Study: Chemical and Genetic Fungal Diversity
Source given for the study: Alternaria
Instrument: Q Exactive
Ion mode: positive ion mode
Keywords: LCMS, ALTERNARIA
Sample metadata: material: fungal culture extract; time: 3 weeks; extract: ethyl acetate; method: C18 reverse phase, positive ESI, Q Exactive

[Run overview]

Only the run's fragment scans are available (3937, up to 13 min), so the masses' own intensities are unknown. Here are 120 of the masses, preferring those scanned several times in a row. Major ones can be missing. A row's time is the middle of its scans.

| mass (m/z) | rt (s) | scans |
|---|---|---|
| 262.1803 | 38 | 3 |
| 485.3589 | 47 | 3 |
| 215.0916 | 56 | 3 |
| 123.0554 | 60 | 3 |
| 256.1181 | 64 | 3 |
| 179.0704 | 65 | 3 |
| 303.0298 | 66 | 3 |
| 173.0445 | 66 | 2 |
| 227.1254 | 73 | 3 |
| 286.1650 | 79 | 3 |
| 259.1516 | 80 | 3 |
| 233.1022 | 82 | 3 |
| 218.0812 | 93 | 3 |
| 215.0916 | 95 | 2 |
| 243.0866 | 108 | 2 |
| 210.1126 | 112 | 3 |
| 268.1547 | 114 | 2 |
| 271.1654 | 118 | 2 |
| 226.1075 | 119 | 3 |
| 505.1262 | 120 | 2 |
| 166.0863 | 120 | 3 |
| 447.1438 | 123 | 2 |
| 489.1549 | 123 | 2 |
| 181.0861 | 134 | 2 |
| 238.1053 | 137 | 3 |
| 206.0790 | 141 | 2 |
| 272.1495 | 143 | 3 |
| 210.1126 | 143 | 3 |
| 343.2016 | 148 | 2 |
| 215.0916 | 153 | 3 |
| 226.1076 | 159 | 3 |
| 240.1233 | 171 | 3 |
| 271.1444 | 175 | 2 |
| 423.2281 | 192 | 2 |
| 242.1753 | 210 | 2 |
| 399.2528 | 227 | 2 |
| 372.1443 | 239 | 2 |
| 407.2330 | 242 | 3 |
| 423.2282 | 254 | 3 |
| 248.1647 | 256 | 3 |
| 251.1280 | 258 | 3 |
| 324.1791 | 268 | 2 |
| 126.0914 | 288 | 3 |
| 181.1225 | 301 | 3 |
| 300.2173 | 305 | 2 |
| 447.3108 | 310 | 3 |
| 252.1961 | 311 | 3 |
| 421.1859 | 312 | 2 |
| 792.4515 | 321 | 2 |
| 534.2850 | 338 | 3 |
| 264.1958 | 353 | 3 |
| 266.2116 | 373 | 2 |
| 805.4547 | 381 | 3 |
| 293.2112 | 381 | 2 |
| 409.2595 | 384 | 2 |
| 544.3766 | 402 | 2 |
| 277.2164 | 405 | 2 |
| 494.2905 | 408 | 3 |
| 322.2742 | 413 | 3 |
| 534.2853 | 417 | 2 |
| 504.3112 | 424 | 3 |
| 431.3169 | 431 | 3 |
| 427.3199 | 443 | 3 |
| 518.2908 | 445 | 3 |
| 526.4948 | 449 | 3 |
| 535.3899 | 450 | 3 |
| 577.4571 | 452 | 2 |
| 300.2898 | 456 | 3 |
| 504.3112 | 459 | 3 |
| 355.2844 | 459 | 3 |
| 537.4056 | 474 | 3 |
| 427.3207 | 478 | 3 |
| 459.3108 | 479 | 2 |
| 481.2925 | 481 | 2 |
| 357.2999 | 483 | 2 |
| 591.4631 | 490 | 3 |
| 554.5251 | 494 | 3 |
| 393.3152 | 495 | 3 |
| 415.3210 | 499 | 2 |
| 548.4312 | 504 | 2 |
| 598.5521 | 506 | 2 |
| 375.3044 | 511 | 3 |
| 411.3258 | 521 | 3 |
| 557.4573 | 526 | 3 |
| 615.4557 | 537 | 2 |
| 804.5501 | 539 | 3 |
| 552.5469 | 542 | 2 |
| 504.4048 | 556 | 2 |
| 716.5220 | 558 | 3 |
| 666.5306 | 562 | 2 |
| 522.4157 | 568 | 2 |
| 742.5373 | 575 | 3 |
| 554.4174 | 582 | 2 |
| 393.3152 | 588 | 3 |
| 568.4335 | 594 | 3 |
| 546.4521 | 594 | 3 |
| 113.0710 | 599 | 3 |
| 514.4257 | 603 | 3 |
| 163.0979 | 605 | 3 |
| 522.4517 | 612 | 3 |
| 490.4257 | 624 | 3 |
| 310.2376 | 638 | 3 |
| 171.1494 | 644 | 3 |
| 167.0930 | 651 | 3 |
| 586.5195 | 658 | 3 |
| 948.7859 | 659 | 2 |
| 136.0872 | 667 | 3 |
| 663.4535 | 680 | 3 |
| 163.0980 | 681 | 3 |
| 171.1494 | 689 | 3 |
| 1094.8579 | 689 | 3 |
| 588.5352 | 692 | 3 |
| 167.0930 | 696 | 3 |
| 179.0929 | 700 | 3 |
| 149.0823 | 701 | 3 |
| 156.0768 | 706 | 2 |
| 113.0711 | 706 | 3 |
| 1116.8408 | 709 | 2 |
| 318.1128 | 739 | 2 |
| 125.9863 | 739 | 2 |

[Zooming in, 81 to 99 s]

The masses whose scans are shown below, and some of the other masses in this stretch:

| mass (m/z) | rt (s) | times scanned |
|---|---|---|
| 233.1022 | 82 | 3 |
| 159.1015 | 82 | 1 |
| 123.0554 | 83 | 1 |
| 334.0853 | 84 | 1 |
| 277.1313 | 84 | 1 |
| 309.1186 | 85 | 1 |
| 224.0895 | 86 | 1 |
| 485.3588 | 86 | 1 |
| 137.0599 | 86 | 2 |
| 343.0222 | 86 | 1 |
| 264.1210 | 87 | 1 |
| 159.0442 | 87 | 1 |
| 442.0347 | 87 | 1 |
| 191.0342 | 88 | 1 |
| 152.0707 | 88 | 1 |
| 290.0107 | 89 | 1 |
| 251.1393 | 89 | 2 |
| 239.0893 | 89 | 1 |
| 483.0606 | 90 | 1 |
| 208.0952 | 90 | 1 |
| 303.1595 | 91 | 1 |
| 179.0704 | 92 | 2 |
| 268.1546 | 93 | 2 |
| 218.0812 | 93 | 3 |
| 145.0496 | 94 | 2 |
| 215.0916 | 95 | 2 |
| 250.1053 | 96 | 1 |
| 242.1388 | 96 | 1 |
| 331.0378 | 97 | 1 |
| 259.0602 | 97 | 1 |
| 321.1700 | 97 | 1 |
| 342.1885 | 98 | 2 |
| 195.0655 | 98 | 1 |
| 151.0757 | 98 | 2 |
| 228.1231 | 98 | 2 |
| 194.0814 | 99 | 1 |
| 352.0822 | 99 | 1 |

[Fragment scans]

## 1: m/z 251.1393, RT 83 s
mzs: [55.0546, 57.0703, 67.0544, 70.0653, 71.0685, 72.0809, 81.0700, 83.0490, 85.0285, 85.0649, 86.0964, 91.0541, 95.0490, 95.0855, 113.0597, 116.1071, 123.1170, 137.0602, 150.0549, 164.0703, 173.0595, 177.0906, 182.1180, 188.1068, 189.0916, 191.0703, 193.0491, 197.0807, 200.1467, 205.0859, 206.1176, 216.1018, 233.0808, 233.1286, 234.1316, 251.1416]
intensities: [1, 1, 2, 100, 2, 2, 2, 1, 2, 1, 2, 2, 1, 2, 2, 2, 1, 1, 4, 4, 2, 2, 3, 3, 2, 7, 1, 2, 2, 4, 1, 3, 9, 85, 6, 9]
The ion is C13H19N2O3+.
Peaks: 251.1416 C13H19N2O3+ (precursor); 233.1286 C13H17N2O2+ (loss of H2O); 205.0859 C12H13O3+ (loss of CH6N2); 191.0703 C11H11O3+ (loss of C2H8N2); 150.0549 C8H8NO2+ (loss of C5H11NO); 70.0653 C4H8N+ (loss of C9H11NO3)

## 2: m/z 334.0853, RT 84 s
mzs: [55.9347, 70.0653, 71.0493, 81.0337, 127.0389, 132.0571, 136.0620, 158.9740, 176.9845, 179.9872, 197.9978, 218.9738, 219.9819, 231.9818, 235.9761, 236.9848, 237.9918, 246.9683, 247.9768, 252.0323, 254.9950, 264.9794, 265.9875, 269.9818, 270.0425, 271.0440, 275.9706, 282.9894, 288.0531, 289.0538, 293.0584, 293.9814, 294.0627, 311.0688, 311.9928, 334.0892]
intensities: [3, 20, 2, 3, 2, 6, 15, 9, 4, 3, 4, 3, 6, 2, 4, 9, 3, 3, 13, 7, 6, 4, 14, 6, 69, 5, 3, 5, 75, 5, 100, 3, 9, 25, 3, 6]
By mass alone: 136.0620 C5H6N5+, 70.0653 C4H8N+. Possible markers: 70.0653 (proline immonium). No confident formula. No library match.

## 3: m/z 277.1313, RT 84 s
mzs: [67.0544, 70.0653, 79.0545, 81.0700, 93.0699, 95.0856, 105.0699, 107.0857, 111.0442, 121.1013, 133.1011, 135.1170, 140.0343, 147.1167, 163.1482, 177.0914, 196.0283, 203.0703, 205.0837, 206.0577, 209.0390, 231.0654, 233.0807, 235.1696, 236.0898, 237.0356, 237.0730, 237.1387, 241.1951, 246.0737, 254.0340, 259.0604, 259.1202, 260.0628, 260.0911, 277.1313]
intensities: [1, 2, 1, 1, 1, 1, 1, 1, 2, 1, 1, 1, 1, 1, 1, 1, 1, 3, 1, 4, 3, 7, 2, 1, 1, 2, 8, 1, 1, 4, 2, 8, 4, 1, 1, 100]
Likely metal adduct ion.

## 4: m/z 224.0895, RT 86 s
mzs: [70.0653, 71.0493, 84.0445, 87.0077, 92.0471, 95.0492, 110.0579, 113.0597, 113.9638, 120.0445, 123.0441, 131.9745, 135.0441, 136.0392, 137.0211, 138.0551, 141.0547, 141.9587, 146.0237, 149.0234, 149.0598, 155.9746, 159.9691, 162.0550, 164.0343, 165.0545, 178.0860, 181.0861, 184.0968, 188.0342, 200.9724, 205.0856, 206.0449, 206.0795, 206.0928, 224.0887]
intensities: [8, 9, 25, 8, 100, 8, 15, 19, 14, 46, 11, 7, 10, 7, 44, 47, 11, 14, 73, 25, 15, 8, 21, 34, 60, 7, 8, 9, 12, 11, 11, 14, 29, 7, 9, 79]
Tentative composition C9H15NNaO4+. Another ion of the same compound would help confirm this.
Peaks: 224.0887 C9H15NNaO4+ (precursor); 206.0795 C9H13NNaO3+ (loss of H2O); 184.0968 C9H14NO3+ (loss of HNaO); 165.0545 C9H9O3+; 149.0598 C9H9O2+; 141.0547 C7H9O3+ (loss of C2H6NNaO); 138.0551 C7H8NO2+; 137.0211 C5H6NaO3+ (loss of C4H9NO); 136.0392 C7H6NO2+; 135.0441 C8H7O2+; 123.0441 C7H7O2+; 120.0445 C7H6NO+; 113.0597 C6H9O2+ (loss of C3H6NNaO2); 110.0579 C4H9NNaO+ (loss of C5H6O3); 95.0492 C6H7O+ (loss of C3H8NNaO3); 92.0471 C4H7NNa+ (loss of C5H8O4); 87.0077 C3H3O3+ (loss of C6H12NNaO); 84.0445 C4H6NO+ (loss of C5H9NaO3); 71.0493 C4H7O+ (loss of C5H8NNaO3); 70.0653 C4H8N+ (loss of C5H7NaO4)

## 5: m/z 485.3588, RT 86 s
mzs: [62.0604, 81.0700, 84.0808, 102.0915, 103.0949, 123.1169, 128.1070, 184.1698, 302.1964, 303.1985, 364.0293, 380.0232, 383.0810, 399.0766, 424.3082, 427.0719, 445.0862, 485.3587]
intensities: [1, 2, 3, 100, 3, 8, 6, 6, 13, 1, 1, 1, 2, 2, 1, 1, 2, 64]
[M+H]+ of C26H48N2O6, probably CC1(C)CC(OC(=O)CCC(=O)OC2CC(C)(C)N(CCO)C(C)(C)C2)CC(C)(C)N1CCO. Likely class: Piperidines.
Peaks: 485.3587 C26H49N2O6+ (precursor); 302.1964 C15H28NO5+ from *OC(=O)CCC(=O)OC1CC(C)(C)N(CCO)C(C)(C)C1; 184.1698 C11H22NO+ from *C1CC(C)(C)N(CCO)C(C)(C)C1; 128.1070 C7H14NO+; 123.1169 C9H15+; 102.0915 C5H12NO+
Structure candidates for C26H48N2O6 [M+H]+, most likely first: 0.72 CC1(C)CC(OC(=O)CCC(=O)OC2CC(C)(C)N(CCO)C(C)(C)C2)CC(C)(C)N1CCO; 0.04 CCON1C(C)(C)CC(OC(=O)CCC(=O)OC2CC(C)(C)N(OCC)C(C)(C)C2)CC1(C)C; 0.24 something else

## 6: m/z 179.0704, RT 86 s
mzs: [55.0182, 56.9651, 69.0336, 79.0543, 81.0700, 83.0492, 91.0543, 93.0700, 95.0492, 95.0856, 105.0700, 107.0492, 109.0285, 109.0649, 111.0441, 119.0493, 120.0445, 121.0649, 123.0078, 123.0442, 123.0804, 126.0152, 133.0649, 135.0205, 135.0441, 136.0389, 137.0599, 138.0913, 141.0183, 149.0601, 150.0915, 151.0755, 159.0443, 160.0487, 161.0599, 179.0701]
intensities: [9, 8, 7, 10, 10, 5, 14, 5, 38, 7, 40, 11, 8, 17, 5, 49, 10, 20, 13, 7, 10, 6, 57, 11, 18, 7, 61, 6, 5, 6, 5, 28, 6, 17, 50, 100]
Ion C10H11O3+, likely [M+H]+ of C10H10O3; structure open.
Peaks: 179.0701 C10H11O3+ (precursor); 161.0599 C10H9O2+ (loss of H2O); 151.0755 C9H11O2+ (loss of CO); 149.0601 C9H9O2+ (loss of CH2O); 137.0599 C8H9O2+ (loss of C2H2O); 135.0441 C8H7O2+ (loss of C2H4O); 133.0649 C9H9O+ (loss of CH2O2); 123.0804 C8H11O+ (loss of C2O2); 123.0442 C7H7O2+ (loss of C3H4O); 121.0649 C8H9O+ (loss of C2H2O2); 119.0493 C8H7O+ (loss of C2H4O2); 111.0441 C6H7O2+ (loss of C4H4O); 109.0649 C7H9O+ (loss of C3H2O2); 109.0285 C6H5O2+ (loss of C4H6O); 107.0492 C7H7O+ (loss of C3H4O2); 105.0700 C8H9+ (loss of C2H2O3); 95.0856 C7H11+ (loss of C3O3); 95.0492 C6H7O+ (loss of C4H4O2); 93.0700 C7H9+ (loss of C3H2O3); 91.0543 C7H7+ (loss of C3H4O3); 83.0492 C5H7O+ (loss of C5H4O2); 81.0700 C6H9+ (loss of C4H2O3); 79.0543 C6H7+ (loss of C4H4O3); 69.0336 C4H5O+ (loss of C6H6O2); 55.0182 C3H3O+ (loss of C7H8O2)
Structure candidates for C10H10O3 [M+H]+, most likely first: 0.11 3-methyl-3,4-dihydro-1H-isochromene-5,8-dione, CC1CC2=C(CO1)C(=O)C=CC2=O; 0.89 something else

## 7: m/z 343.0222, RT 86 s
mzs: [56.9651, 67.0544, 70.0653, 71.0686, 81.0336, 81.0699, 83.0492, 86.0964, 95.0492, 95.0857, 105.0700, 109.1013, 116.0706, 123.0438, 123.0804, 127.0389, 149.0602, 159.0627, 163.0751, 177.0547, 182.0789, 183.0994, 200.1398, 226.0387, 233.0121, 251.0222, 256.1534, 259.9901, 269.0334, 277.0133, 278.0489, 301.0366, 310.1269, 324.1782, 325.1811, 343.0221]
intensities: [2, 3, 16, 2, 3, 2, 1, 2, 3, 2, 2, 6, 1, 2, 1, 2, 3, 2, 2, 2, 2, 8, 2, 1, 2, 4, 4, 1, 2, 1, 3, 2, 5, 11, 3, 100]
By mass alone: 127.0389 C6H7O3+, 123.0804 C8H11O+, 123.0438 C7H7O2+, 116.0706 C5H10NO2+, 109.1013 C8H13+, 105.0700 C8H9+, 95.0857 C7H11+, 95.0492 C6H7O+, 86.0964 C5H12N+, 83.0492 C5H7O+, 81.0699 C6H9+, 81.0336 C5H5O+, 70.0653 C4H8N+, 67.0544 C5H7+. Possible markers: 70.0653 (proline immonium). No confident formula. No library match.

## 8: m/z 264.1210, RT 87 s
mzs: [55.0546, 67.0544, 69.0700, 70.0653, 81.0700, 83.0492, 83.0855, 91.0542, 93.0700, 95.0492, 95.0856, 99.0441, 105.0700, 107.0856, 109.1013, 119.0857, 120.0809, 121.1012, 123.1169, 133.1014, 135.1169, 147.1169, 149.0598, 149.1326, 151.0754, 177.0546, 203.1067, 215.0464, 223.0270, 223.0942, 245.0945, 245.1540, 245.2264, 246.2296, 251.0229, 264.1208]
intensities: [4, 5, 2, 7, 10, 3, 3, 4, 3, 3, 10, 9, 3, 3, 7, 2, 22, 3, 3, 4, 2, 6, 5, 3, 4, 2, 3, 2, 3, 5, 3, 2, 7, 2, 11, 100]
Tentative composition C12H19NNaO4+. A better scan would help confirm this.
Peaks: 264.1208 C12H19NNaO4+ (precursor); 223.0942 C10H16NaO4+ (loss of C2H3N); 177.0546 C10H9O3+; 151.0754 C9H11O2+ (loss of C3H8NNaO2); 149.1326 C11H17+ (loss of CH2NNaO4); 149.0598 C9H9O2+; 147.1169 C11H15+ (loss of CH4NNaO4); 135.1169 C10H15+ (loss of C2H4NNaO4); 133.1014 C10H13+ (loss of C2H6NNaO4); 123.1169 C9H15+ (loss of C3H4NNaO4); 121.1012 C9H13+ (loss of C3H6NNaO4); 120.0809 C8H10N+ (loss of C4H9NaO4); 119.0857 C9H11+ (loss of C3H8NNaO4); 109.1013 C8H13+ (loss of C4H6NNaO4); 107.0856 C8H11+ (loss of C4H8NNaO4); 105.0700 C8H9+ (loss of C4H10NNaO4); 99.0441 C5H7O2+ (loss of C7H12NNaO2); 95.0856 C7H11+ (loss of C5H8NNaO4); 95.0492 C6H7O+ (loss of C6H12NNaO3); 93.0700 C7H9+ (loss of C5H10NNaO4); 91.0542 C7H7+ (loss of C5H12NNaO4); 83.0855 C6H11+ (loss of C6H8NNaO4); 83.0492 C5H7O+ (loss of C7H12NNaO3); 81.0700 C6H9+ (loss of C6H10NNaO4); 70.0653 C4H8N+ (loss of C8H11NaO4); 69.0700 C5H9+ (loss of C7H10NNaO4); 67.0544 C5H7+ (loss of C7H12NNaO4); 55.0546 C4H7+

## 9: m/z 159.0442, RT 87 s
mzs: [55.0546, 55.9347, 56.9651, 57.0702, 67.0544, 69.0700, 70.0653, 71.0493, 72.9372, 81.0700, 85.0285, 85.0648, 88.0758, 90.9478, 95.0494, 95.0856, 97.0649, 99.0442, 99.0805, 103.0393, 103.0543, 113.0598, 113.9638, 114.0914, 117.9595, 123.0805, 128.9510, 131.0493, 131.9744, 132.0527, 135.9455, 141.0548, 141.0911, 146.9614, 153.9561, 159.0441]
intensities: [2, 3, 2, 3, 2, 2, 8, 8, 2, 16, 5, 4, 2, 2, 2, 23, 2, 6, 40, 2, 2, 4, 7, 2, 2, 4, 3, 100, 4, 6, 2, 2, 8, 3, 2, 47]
Tentative composition C10H7O2+.
Peaks: 159.0441 C10H7O2+ (precursor); 131.0493 C9H7O+ (loss of CO)
Structure candidates for C10H6O2 [M+H]+, most likely first: 0.47 1,4-Naphthoquinone, O=C1C=CC(=O)c2ccccc21; 0.16 1,2-Naphthoquinone, O=C1C=Cc2ccccc2C1=O; 0.04 2-(5-oxocyclopenta-1,3-dien-1-yl)cyclopenta-2,4-dien-1-one, O=C1C=CC=C1C1=CC=CC1=O; 0.33 something else

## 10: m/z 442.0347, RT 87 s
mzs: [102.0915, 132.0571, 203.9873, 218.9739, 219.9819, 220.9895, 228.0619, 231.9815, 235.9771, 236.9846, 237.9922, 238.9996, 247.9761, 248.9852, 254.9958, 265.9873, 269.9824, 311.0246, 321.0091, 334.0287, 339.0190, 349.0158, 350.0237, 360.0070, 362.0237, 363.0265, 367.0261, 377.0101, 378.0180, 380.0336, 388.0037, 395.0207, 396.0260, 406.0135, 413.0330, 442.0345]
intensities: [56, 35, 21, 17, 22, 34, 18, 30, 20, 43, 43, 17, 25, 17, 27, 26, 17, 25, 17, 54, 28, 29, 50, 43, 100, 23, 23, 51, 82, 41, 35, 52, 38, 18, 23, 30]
Mass differences fit 2 H2O to 406.0135, 3 H2O to 388.0037, CH2O2 + H2O to 378.0180. Tentative formulas, best first: C19H12N3O8S+, score 0.51. If right, neutral C19H11N3O8S, [M+H]+. If C19H12N3O8S+: fragment formulas: 380.0336 C18H10N3O5S+, 254.9958 C10H7O6S+. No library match.

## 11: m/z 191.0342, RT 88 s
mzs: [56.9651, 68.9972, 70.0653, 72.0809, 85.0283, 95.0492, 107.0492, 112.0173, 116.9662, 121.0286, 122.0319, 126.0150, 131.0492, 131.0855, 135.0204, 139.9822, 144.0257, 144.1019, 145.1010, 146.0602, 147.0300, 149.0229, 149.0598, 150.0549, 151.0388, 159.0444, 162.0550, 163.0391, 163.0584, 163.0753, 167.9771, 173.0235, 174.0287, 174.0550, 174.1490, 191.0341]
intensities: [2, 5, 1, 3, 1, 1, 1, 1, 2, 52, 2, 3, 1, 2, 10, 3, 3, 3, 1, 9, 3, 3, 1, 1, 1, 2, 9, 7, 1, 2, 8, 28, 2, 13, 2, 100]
Ion C10H7O4+, likely [M+H]+ of C10H6O4; structure open.
Peaks: 191.0341 C10H7O4+ (precursor); 163.0391 C9H7O3+ (loss of CO); 149.0229 C8H5O3+ (loss of C2H2O); 121.0286 C7H5O2+ (loss of C3H2O2); 68.9972 C3HO2+ (loss of C7H6O2)

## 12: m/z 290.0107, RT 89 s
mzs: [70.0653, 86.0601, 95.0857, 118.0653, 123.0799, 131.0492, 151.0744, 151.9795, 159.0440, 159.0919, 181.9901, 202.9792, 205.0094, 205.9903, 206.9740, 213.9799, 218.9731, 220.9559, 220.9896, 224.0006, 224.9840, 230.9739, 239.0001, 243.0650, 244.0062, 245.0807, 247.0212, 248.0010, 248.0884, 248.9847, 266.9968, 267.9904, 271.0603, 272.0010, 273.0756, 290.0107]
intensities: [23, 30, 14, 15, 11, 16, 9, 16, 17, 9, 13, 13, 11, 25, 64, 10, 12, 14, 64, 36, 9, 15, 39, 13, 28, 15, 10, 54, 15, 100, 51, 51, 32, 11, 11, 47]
Mass differences fit H2O to 272.0010, C2H2O to 248.0010, CH2O2 to 244.0062. By mass alone: 86.0601 C4H8NO+, 70.0653 C4H8N+. Possible markers: 70.0653 (proline immonium). No confident formula. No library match.

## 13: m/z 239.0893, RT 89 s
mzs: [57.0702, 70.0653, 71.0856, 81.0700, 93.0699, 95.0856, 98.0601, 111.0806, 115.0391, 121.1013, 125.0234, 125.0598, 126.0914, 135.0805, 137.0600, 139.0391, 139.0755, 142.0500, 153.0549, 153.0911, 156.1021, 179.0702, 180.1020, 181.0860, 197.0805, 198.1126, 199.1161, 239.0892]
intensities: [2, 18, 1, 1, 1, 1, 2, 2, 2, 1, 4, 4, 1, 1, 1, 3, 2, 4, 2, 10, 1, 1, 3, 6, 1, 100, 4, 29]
By mass alone: 153.0911 C9H13O2+, 70.0653 C4H8N+. Possible markers: 70.0653 (proline immonium). No confident formula. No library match.

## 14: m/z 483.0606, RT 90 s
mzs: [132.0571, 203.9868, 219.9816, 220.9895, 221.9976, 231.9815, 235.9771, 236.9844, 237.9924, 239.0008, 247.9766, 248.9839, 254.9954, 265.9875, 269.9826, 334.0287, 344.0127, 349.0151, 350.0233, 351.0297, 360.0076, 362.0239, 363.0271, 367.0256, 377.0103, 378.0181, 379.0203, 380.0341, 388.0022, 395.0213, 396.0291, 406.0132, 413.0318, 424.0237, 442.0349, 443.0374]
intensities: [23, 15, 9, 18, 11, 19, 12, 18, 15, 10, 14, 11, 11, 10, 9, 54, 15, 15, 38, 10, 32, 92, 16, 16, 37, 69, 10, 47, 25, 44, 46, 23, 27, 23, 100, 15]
Reads as iron adduct ion (FeC16H27O11S+).

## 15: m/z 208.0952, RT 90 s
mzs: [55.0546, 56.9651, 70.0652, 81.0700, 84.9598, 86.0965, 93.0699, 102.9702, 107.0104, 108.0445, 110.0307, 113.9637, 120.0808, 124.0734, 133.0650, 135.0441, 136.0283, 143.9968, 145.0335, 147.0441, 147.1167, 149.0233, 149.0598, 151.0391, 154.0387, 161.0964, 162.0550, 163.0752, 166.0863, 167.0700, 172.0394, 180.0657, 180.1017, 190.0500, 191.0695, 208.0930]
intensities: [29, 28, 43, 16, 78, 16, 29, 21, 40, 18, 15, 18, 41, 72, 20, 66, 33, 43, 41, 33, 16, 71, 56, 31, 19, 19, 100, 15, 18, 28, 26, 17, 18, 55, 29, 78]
Mass differences fit NH3 to 191.0695. By mass alone: 120.0808 C8H10N+, 108.0445 C6H6NO+, 93.0699 C7H9+, 86.0965 C5H12N+, 81.0700 C6H9+, 70.0652 C4H8N+, 55.0546 C4H7+. Possible markers: 120.0808 (phenylalanine immonium), 86.0965 (leucine or isoleucine immonium), 70.0652 (proline immonium). No confident formula. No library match.

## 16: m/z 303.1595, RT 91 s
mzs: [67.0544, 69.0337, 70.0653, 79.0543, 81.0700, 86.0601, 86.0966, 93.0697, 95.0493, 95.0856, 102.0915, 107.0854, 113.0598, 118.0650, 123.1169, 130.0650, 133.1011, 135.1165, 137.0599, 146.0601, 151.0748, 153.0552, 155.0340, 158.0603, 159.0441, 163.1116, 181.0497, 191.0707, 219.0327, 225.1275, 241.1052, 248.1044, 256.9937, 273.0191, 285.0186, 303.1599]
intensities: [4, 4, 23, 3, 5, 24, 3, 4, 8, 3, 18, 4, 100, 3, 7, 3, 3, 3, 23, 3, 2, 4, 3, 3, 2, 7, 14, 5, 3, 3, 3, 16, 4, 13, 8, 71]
By mass alone: 163.1116 C11H15O+, 137.0599 C8H9O2+, 123.1169 C9H15+, 113.0598 C6H9O2+, 102.0915 C5H12NO+, 95.0493 C6H7O+, 86.0601 C4H8NO+, 70.0653 C4H8N+. Possible markers: 70.0653 (proline immonium). No confident formula. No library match.

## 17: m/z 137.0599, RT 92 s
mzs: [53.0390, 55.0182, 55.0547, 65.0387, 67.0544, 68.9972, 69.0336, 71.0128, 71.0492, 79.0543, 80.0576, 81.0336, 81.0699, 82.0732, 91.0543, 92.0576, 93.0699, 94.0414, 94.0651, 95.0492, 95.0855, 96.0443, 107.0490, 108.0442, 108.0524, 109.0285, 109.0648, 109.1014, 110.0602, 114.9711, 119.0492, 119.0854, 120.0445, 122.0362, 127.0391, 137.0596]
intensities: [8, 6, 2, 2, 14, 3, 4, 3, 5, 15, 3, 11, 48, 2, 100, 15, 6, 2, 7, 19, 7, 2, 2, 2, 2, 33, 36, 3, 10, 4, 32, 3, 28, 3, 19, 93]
The ion is C8H9O2+. May be an in-source fragment.
Peaks: 137.0596 C8H9O2+ (precursor); 119.0492 C8H7O+ (loss of H2O); 109.0648 C7H9O+ (loss of CO); 109.0285 C6H5O2+ (loss of C2H4); 95.0492 C6H7O+ (loss of C2H2O); 93.0699 C7H9+ (loss of CO2); 91.0543 C7H7+ (loss of CH2O2); 81.0699 C6H9+ (loss of C2O2); 81.0336 C5H5O+ (loss of C3H4O); 79.0543 C6H7+ (loss of C2H2O2); 71.0492 C4H7O+ (loss of C4H2O); 67.0544 C5H7+ (loss of C3H2O2); 55.0182 C3H3O+ (loss of C5H6O); 53.0390 C4H5+ (loss of C4H4O2)

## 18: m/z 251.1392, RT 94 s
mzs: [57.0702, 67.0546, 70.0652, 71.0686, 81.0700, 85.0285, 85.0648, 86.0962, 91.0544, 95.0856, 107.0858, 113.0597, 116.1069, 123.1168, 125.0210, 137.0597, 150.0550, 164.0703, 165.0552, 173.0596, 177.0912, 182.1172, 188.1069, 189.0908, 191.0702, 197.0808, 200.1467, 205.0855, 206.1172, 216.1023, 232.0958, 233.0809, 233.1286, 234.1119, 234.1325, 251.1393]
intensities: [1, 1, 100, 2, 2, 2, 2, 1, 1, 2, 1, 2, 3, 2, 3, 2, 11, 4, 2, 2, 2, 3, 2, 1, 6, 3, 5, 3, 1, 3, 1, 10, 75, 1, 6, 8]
The ion is C13H19N2O3+.
Peaks: 251.1393 C13H19N2O3+ (precursor); 233.1286 C13H17N2O2+ (loss of H2O); 191.0702 C11H11O3+ (loss of C2H8N2); 164.0703 C9H10NO2+ (loss of C4H9NO); 150.0550 C8H8NO2+ (loss of C5H11NO); 70.0652 C4H8N+ (loss of C9H11NO3)

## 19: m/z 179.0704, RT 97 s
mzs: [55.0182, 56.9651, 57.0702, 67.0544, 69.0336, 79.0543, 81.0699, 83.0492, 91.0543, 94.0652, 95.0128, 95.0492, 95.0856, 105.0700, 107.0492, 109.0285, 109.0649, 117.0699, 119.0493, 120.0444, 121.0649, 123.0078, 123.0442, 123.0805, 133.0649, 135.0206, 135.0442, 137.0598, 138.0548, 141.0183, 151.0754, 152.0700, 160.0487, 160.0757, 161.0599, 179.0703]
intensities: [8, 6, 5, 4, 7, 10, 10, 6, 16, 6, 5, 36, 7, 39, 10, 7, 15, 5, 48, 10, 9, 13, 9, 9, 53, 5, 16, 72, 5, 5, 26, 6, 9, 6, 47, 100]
The ion is C10H11O3+.
Peaks: 179.0703 C10H11O3+ (precursor); 161.0599 C10H9O2+ (loss of H2O); 151.0754 C9H11O2+ (loss of CO); 137.0598 C8H9O2+ (loss of C2H2O); 135.0442 C8H7O2+ (loss of C2H4O); 133.0649 C9H9O+ (loss of CH2O2); 123.0805 C8H11O+ (loss of C2O2); 123.0442 C7H7O2+ (loss of C3H4O); 121.0649 C8H9O+ (loss of C2H2O2); 119.0493 C8H7O+ (loss of C2H4O2); 117.0699 C9H9+ (loss of CH2O3); 109.0649 C7H9O+ (loss of C3H2O2); 109.0285 C6H5O2+ (loss of C4H6O); 107.0492 C7H7O+ (loss of C3H4O2); 105.0700 C8H9+ (loss of C2H2O3); 95.0856 C7H11+ (loss of C3O3); 95.0492 C6H7O+ (loss of C4H4O2); 95.0128 C5H3O2+ (loss of C5H8O); 91.0543 C7H7+ (loss of C3H4O3); 83.0492 C5H7O+ (loss of C5H4O2); 81.0699 C6H9+ (loss of C4H2O3); 79.0543 C6H7+ (loss of C4H4O3); 69.0336 C4H5O+ (loss of C6H6O2); 67.0544 C5H7+ (loss of C5H4O3); 55.0182 C3H3O+ (loss of C7H8O2)

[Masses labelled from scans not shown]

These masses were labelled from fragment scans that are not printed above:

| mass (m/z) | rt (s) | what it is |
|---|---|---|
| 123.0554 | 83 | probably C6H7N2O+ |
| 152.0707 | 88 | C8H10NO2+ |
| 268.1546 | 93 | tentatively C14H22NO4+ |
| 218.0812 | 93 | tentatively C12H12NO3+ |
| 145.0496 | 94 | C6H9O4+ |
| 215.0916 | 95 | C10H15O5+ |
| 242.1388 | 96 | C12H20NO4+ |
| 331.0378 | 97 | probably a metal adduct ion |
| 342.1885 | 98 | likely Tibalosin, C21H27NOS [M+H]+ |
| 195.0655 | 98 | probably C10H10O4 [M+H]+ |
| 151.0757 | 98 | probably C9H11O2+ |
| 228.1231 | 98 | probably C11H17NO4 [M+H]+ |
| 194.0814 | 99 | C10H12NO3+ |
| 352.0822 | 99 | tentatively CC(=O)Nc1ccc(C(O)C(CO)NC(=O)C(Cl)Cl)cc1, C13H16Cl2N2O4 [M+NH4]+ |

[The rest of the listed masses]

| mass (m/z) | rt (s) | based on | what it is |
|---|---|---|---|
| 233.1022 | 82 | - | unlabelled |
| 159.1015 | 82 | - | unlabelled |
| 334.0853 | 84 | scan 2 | unlabelled |
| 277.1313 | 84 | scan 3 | probably a metal adduct ion |
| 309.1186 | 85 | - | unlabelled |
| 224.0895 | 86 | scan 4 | tentatively C9H15NNaO4+ |
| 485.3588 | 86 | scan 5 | likely CC1(C)CC(OC(=O)CCC(=O)OC2CC(C)(C)N(CCO)C(C)(C)C2)CC(C)(C)N1CCO, C26H48N2O6 [M+H]+, usually a lab contaminant |
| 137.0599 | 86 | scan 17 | C8H9O2+ |
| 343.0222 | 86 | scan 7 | unlabelled |
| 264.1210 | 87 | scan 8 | tentatively C12H19NNaO4+ |
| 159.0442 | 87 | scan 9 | tentatively C10H7O2+ |
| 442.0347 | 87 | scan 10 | unlabelled |
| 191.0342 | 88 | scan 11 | probably C10H6O4 [M+H]+ |
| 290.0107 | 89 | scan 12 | unlabelled |
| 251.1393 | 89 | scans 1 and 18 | C13H19N2O3+ |
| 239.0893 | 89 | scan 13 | unlabelled |
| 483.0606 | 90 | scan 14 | probably an iron adduct ion |
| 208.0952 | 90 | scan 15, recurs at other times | unlabelled (perhaps background, or a peak's tail) |
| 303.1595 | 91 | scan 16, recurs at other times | unlabelled (perhaps background, or a peak's tail) |
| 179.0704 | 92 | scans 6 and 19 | probably C10H10O3 [M+H]+ |
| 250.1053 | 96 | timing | probably [M+Na]+ of the molecule that gives 228.1231 (C11H17NO4) |
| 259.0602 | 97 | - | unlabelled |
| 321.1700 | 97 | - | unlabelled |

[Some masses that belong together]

- At 98 s, 2 masses probably come from one molecule, C11H17NO4: 228.1231 [M+H]+ and 250.1053 [M+Na]+.